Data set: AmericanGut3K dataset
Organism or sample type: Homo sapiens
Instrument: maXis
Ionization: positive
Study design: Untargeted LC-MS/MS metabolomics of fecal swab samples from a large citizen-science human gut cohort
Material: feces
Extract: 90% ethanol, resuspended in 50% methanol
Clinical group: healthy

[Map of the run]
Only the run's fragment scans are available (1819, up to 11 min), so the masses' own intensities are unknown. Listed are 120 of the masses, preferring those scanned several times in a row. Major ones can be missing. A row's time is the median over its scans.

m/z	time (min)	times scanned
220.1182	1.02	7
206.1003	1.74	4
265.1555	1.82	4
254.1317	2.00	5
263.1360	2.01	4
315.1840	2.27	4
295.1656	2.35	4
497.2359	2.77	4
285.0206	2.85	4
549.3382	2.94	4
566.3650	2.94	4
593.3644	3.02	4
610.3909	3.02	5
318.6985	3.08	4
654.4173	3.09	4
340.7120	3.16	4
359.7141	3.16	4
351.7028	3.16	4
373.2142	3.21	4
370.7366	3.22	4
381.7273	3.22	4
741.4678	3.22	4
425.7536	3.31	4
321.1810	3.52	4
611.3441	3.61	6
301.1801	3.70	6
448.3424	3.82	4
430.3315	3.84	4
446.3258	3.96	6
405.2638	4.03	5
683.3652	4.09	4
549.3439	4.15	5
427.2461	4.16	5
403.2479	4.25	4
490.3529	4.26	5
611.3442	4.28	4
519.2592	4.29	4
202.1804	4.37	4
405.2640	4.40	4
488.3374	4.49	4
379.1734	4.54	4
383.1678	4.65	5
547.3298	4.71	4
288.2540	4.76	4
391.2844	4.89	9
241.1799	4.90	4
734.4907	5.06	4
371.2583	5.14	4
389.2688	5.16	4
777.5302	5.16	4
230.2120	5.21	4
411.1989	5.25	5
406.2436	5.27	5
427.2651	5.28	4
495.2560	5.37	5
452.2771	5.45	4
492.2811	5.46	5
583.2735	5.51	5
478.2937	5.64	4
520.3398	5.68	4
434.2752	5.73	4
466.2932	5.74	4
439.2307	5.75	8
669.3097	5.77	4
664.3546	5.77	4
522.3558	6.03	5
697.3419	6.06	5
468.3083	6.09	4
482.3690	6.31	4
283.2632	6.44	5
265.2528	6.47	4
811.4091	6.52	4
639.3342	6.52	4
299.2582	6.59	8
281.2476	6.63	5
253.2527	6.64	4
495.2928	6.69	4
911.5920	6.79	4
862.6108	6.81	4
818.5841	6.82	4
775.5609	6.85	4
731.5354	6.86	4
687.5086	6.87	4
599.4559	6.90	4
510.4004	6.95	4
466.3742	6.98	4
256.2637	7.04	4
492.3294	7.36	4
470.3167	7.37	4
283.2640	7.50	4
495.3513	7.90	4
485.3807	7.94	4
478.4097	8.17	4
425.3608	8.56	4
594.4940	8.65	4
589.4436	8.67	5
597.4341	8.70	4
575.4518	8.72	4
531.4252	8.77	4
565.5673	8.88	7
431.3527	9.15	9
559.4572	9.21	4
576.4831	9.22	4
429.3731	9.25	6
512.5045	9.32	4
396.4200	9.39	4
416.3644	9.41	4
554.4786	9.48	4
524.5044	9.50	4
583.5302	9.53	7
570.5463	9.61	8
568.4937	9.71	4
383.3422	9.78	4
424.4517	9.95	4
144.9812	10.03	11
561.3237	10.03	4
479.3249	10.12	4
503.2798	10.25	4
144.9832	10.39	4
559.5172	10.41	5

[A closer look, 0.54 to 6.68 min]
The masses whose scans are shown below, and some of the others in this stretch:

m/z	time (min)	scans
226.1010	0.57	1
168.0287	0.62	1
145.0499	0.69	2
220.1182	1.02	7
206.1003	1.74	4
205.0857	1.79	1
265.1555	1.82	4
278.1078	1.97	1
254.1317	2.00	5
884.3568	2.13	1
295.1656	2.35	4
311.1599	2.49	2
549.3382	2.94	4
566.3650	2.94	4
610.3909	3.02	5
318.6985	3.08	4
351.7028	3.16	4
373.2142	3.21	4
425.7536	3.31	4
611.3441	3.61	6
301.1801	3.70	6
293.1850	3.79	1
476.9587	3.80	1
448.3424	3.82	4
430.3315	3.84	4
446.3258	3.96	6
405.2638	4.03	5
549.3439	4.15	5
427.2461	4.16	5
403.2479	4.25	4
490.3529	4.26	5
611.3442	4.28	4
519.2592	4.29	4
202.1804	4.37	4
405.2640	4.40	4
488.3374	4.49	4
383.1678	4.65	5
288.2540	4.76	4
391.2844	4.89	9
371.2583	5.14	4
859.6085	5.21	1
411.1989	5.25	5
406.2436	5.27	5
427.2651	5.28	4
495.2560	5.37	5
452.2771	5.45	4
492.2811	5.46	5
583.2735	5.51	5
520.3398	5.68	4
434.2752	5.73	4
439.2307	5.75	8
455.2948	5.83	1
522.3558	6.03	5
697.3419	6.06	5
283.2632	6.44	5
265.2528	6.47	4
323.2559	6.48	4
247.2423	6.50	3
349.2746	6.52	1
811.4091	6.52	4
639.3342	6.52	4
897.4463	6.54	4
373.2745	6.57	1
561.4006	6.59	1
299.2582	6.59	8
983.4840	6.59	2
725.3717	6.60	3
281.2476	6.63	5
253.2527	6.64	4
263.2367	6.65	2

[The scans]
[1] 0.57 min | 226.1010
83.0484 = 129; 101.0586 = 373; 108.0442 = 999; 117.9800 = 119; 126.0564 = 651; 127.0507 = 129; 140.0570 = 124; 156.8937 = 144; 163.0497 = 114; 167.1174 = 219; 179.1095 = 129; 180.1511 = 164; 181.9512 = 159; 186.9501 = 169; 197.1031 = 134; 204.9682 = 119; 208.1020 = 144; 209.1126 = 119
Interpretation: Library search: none. No formula scored well. Small ions: 108.0442 C6H6NO+.

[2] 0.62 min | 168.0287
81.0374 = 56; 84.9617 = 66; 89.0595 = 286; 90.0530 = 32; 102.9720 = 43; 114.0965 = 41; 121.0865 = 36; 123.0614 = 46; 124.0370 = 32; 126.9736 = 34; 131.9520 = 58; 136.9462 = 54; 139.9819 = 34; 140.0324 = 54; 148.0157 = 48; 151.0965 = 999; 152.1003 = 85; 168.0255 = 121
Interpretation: Tentative composition C7H6NO4+. This spectrum alone may not be enough to confirm it. Some main peaks are unassigned, so the spectrum may be mixed.

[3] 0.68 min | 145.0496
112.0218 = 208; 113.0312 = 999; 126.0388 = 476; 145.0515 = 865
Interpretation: Tentative composition C6H9O4+. This scan alone may not settle the call.

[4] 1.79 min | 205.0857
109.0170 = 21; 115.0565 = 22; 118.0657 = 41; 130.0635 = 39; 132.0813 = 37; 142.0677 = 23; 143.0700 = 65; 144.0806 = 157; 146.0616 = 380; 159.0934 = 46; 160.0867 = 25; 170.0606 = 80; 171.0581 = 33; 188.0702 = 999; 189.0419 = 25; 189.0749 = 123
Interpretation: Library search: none. No formula scored well. Small ions: 144.0806 C10H10N+.

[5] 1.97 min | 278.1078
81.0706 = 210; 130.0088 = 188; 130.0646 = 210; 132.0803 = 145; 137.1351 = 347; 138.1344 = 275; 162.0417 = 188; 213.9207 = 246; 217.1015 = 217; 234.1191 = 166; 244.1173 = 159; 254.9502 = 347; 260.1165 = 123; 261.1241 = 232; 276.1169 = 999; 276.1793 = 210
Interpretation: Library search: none. No formula scored well. Losses from the precursor: CO2 to 234.1191.

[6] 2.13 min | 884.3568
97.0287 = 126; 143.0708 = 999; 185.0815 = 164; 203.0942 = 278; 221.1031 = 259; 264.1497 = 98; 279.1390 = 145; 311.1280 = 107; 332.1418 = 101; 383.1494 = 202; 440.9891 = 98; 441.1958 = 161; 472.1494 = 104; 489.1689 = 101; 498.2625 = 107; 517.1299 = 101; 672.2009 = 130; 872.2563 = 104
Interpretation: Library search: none. No formula scored well. Small ions: 97.0287 C5H5O2+.

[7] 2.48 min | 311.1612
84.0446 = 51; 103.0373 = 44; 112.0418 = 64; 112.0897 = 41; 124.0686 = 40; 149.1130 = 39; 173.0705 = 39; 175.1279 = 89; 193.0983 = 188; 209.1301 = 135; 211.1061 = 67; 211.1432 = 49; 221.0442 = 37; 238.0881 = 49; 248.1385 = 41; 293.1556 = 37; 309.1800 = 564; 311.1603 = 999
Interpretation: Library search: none. No formula scored well. Small ions: 84.0446 C4H6NO+.

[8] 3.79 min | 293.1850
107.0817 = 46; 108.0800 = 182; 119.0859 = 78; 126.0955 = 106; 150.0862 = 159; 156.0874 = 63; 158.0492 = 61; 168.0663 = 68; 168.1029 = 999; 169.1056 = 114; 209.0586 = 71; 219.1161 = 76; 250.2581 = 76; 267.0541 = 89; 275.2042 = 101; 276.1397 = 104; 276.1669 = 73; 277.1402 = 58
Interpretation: Tentative composition C16H25N2O3+. This scan alone may not settle the call.
Annotated peaks:
- 168.1029 = C9H14NO2+
- 168.0663 = C8H10NO3+
- 119.0859 = C9H11+
- 108.0800 = C7H10N+
- 107.0817 = C3H11N2O2+

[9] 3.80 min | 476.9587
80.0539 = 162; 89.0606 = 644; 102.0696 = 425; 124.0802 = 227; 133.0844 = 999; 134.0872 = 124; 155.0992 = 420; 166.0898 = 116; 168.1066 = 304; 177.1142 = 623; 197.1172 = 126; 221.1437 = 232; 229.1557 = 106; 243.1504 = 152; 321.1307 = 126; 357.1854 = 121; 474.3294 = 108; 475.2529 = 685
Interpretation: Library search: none. No formula scored well.

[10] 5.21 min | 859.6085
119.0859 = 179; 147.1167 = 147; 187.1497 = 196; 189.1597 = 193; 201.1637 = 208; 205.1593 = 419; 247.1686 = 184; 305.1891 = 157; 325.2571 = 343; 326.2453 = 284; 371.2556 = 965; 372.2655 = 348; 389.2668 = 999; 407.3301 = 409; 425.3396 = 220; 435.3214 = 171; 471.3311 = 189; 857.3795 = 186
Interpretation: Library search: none. No formula scored well. Small ions: 147.1167 C11H15+, 119.0859 C9H11+.

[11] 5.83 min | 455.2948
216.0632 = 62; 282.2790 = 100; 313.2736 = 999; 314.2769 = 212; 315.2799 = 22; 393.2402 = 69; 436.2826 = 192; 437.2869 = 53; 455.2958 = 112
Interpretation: A weak lead: LPE 16:0, C21H44NO7P, [M+H]+. What was isolated is the M+1 isotope of that ion.

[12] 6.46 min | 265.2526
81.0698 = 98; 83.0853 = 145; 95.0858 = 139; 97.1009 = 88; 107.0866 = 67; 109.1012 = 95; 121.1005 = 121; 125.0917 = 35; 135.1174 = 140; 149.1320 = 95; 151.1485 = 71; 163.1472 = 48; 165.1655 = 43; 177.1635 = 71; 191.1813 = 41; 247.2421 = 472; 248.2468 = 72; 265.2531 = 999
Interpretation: The ion is C18H33O+. Class: Fatty Acyls.
Annotated peaks:
- 265.2531 = precursor
- 247.2421 = C18H31+
- 177.1635 = C13H21+
- 163.1472 = C12H19+
- 151.1485 = C11H19+
- 149.1320 = C11H17+
- 135.1174 = C10H15+
- 121.1005 = C9H13+
- 109.1012 = C8H13+
- 97.1009 = C7H13+
- 95.0858 = C7H11+
- 83.0853 = C6H11+
- 81.0698 = C6H9+

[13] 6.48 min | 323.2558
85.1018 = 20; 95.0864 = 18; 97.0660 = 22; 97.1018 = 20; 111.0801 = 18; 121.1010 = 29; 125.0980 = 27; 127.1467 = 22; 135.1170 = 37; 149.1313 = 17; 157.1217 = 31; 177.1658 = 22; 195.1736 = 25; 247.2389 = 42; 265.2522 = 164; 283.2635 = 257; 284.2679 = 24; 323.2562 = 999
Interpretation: Tentative composition C18H36NaO3+.
Annotated peaks:
- 323.2562 = precursor
- 283.2635 = C18H35O2+
- 265.2522 = C18H33O+
- 195.1736 = C13H23O+
- 157.1217 = C9H17O2+
- 135.1170 = C10H15+
- 121.1010 = C9H13+
- 111.0801 = C7H11O+
- 97.1018 = C7H13+
- 95.0864 = C7H11+
- 85.1018 = C6H13+

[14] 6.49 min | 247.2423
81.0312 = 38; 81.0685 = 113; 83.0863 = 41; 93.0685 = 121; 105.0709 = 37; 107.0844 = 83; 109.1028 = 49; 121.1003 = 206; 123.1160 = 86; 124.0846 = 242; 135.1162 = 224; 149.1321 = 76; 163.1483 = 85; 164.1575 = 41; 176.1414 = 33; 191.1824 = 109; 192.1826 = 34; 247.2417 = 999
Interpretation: Tentative composition C18H31+. This scan alone may not settle the call.

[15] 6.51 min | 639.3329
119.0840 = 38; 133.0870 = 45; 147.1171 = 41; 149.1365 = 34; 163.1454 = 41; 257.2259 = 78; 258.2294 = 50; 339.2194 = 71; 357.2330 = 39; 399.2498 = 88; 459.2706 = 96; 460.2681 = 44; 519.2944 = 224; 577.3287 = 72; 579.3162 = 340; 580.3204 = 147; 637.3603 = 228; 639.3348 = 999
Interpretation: Tentative composition C31H52NaO12+. This scan alone may not settle the call.
Annotated peaks:
- 639.3348 = precursor
- 579.3162 = C31H47O10+
- 459.2706 = C25H40NaO6+
- 399.2498 = C23H36NaO4+
- 257.2259 = C19H29+
- 147.1171 = C11H15+

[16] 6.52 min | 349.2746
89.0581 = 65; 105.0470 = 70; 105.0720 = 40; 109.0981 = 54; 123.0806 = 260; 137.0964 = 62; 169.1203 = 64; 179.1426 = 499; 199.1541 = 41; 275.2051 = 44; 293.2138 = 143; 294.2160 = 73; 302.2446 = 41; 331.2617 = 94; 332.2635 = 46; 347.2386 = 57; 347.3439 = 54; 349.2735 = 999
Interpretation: Likely formula C22H36O3 ([M+H]+, ion C22H37O3+). This scan alone may not settle the call.
Candidates for C22H36O3 [M+H]+, with the chance of each:
- 12,15-Epoxy-13,14-dimethyleicosa-10,12,14-trienoic acid, CCCCCc1oc(C=CCCCCCCCCC(=O)O)c(C)c1C: 41%
- 10-(4-octylfuran-3-yl)dec-8-enoic acid, CCCCCCCCc1cocc1CC=CCCCCCCC(=O)O: 3%
- something else: 56%
Annotated peaks:
- 349.2735 = precursor
- 179.1426 = C12H19O+
- 137.0964 = C9H13O+
- 123.0806 = C8H11O+

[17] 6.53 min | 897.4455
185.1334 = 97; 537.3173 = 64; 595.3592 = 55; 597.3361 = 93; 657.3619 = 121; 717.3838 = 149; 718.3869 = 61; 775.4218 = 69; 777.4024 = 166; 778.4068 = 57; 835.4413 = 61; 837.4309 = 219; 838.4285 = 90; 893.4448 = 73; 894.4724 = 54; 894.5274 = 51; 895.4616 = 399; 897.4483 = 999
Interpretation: Tentative composition C43H70NaO18+. This scan alone may not settle the call.

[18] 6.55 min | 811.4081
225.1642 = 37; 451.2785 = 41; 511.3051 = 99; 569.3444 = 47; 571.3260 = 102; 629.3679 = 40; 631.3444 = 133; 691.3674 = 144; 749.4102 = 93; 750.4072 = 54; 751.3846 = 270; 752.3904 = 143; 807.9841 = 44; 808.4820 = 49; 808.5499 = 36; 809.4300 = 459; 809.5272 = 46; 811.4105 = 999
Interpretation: Tentative composition C39H64NaO16+. This scan alone may not settle the call.

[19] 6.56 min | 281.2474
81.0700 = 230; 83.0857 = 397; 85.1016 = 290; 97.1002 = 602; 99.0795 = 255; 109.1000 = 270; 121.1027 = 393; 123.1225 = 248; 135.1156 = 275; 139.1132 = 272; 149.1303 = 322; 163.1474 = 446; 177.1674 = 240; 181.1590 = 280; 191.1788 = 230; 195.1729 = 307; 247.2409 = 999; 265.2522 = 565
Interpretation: The ion is C18H33O2+. This scan alone may not settle the call.

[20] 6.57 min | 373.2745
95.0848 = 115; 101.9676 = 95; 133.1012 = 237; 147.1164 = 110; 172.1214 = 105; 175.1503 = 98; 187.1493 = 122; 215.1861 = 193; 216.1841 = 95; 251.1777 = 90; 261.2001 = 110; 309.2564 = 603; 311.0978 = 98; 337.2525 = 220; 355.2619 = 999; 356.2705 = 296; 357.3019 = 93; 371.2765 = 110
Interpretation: Tentative composition C24H37O3+.

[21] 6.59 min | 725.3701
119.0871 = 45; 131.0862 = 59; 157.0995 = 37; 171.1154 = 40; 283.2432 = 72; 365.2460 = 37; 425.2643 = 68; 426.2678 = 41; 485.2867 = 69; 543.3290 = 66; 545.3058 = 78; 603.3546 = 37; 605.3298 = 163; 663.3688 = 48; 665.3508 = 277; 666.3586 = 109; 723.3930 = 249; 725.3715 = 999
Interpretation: Tentative composition C35H58NaO14+. This scan alone may not settle the call.
Annotated peaks:
- 725.3715 = precursor
- 666.3586 = C33H55NaO12+•
- 665.3508 = C33H54NaO12+
- 605.3298 = C31H50NaO10+
- 603.3546 = C34H51O9+
- 543.3290 = C30H48NaO7+
- 485.2867 = C27H42NaO6+
- 365.2460 = C23H34NaO2+
- 131.0862 = C10H11+

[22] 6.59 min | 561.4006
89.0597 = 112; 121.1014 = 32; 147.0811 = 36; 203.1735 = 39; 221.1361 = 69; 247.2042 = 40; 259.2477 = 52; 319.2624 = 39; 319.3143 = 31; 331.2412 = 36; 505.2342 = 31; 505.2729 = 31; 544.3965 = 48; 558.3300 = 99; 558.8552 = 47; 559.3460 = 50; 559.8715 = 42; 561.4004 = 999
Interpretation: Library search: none. No formula scored well. Small ions: 121.1014 C9H13+, 89.0597 C4H9O2+. Commonly read as 89.0597 (polyethylene glycol unit), though other structures fit.

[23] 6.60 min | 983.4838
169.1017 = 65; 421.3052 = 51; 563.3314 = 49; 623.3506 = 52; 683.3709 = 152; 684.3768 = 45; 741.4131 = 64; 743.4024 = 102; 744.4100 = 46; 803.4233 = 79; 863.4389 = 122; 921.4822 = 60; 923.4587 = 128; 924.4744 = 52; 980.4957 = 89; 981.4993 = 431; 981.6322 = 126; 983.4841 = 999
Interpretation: Tentative composition C47H76NaO20+. This scan alone may not settle the call.

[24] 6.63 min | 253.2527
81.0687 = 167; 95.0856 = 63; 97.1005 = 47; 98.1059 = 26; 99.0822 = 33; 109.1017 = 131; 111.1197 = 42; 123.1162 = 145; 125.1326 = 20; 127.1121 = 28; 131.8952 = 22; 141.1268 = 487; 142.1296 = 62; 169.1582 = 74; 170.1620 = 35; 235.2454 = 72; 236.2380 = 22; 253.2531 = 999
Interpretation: Likely formula C17H32O ([M+H]+, ion C17H33O+).
Annotated peaks:
- 253.2531 = precursor
- 169.1582 = C11H21O+
- 141.1268 = C9H17O+
- 127.1121 = C8H15O+
- 125.1326 = C9H17+
- 123.1162 = C9H15+
- 109.1017 = C8H13+
- 97.1005 = C7H13+
- 95.0856 = C7H11+

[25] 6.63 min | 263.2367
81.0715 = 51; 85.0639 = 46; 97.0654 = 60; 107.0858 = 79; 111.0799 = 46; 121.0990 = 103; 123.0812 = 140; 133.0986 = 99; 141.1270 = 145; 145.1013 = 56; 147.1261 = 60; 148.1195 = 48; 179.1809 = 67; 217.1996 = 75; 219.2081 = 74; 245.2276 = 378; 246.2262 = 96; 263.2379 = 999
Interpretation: The ion is C18H31O+.

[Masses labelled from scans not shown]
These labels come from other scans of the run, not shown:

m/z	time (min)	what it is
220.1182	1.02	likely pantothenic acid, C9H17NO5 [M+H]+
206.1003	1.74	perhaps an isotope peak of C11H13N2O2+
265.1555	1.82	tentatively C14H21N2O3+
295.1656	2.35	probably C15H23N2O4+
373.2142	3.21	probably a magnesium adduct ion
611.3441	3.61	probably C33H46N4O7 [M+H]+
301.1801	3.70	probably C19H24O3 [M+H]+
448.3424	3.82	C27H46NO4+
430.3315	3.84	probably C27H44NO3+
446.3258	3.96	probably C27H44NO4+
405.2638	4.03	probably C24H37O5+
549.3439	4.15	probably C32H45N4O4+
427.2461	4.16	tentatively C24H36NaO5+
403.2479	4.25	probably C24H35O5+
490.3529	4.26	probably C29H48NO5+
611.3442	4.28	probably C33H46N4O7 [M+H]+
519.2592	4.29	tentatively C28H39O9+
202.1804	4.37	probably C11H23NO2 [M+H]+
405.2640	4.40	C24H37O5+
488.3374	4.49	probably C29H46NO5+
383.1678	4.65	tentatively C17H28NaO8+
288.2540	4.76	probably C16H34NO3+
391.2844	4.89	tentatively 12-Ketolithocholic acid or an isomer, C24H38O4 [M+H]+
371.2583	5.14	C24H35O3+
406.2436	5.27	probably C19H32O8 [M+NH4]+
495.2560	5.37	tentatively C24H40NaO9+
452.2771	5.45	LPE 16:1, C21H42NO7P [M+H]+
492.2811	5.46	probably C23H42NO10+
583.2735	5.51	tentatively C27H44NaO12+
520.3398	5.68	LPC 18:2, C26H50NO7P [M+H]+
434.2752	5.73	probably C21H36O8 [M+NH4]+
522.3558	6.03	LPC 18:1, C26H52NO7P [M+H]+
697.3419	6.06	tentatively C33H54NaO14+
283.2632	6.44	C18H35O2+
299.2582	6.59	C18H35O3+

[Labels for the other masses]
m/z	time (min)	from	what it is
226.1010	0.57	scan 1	not assigned
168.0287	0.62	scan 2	tentatively C7H6NO4+ (the spectrum may be mixed)
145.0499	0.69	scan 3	tentatively C6H9O4+
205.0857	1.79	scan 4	not assigned
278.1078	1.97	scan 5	not assigned
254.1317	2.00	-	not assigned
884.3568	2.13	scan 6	not assigned
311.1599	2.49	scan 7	not assigned
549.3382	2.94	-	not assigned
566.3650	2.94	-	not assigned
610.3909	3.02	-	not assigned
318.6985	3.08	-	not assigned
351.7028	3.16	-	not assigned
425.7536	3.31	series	probably an ethoxylated polymer, in a series 44.026 Da apart in neutral mass
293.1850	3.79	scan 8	tentatively C16H25N2O3+
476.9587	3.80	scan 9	not assigned
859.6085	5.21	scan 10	not assigned
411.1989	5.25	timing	probably [M+Na]+ of the molecule that gives 406.2436 (C19H32O8)
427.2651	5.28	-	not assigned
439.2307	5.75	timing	probably [M+Na]+ of the molecule that gives 434.2752 (C21H36O8)
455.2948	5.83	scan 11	perhaps an isotope peak of C21H45NO7P+
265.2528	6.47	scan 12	C18H33O+
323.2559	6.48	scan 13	tentatively C18H36NaO3+
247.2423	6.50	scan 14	tentatively C18H31+
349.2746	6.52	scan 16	probably C22H36O3 [M+H]+
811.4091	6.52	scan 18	tentatively C39H64NaO16+
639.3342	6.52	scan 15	tentatively C31H52NaO12+
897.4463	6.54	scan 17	tentatively C43H70NaO18+
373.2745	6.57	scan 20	tentatively C24H37O3+
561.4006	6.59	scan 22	not assigned
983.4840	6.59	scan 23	tentatively C47H76NaO20+
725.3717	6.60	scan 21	tentatively C35H58NaO14+
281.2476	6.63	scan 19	probably C18H33O2+
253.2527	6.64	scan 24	probably C17H32O [M+H]+
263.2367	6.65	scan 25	probably C18H31O+

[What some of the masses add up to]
- At 5.27 min, 2 masses probably come from one molecule, C19H32O8: 406.2436 [M+NH4]+ and 411.1989 [M+Na]+.
- At 5.73 min, 2 masses probably come from one molecule, C21H36O8: 434.2752 [M+NH4]+ and 439.2307 [M+Na]+.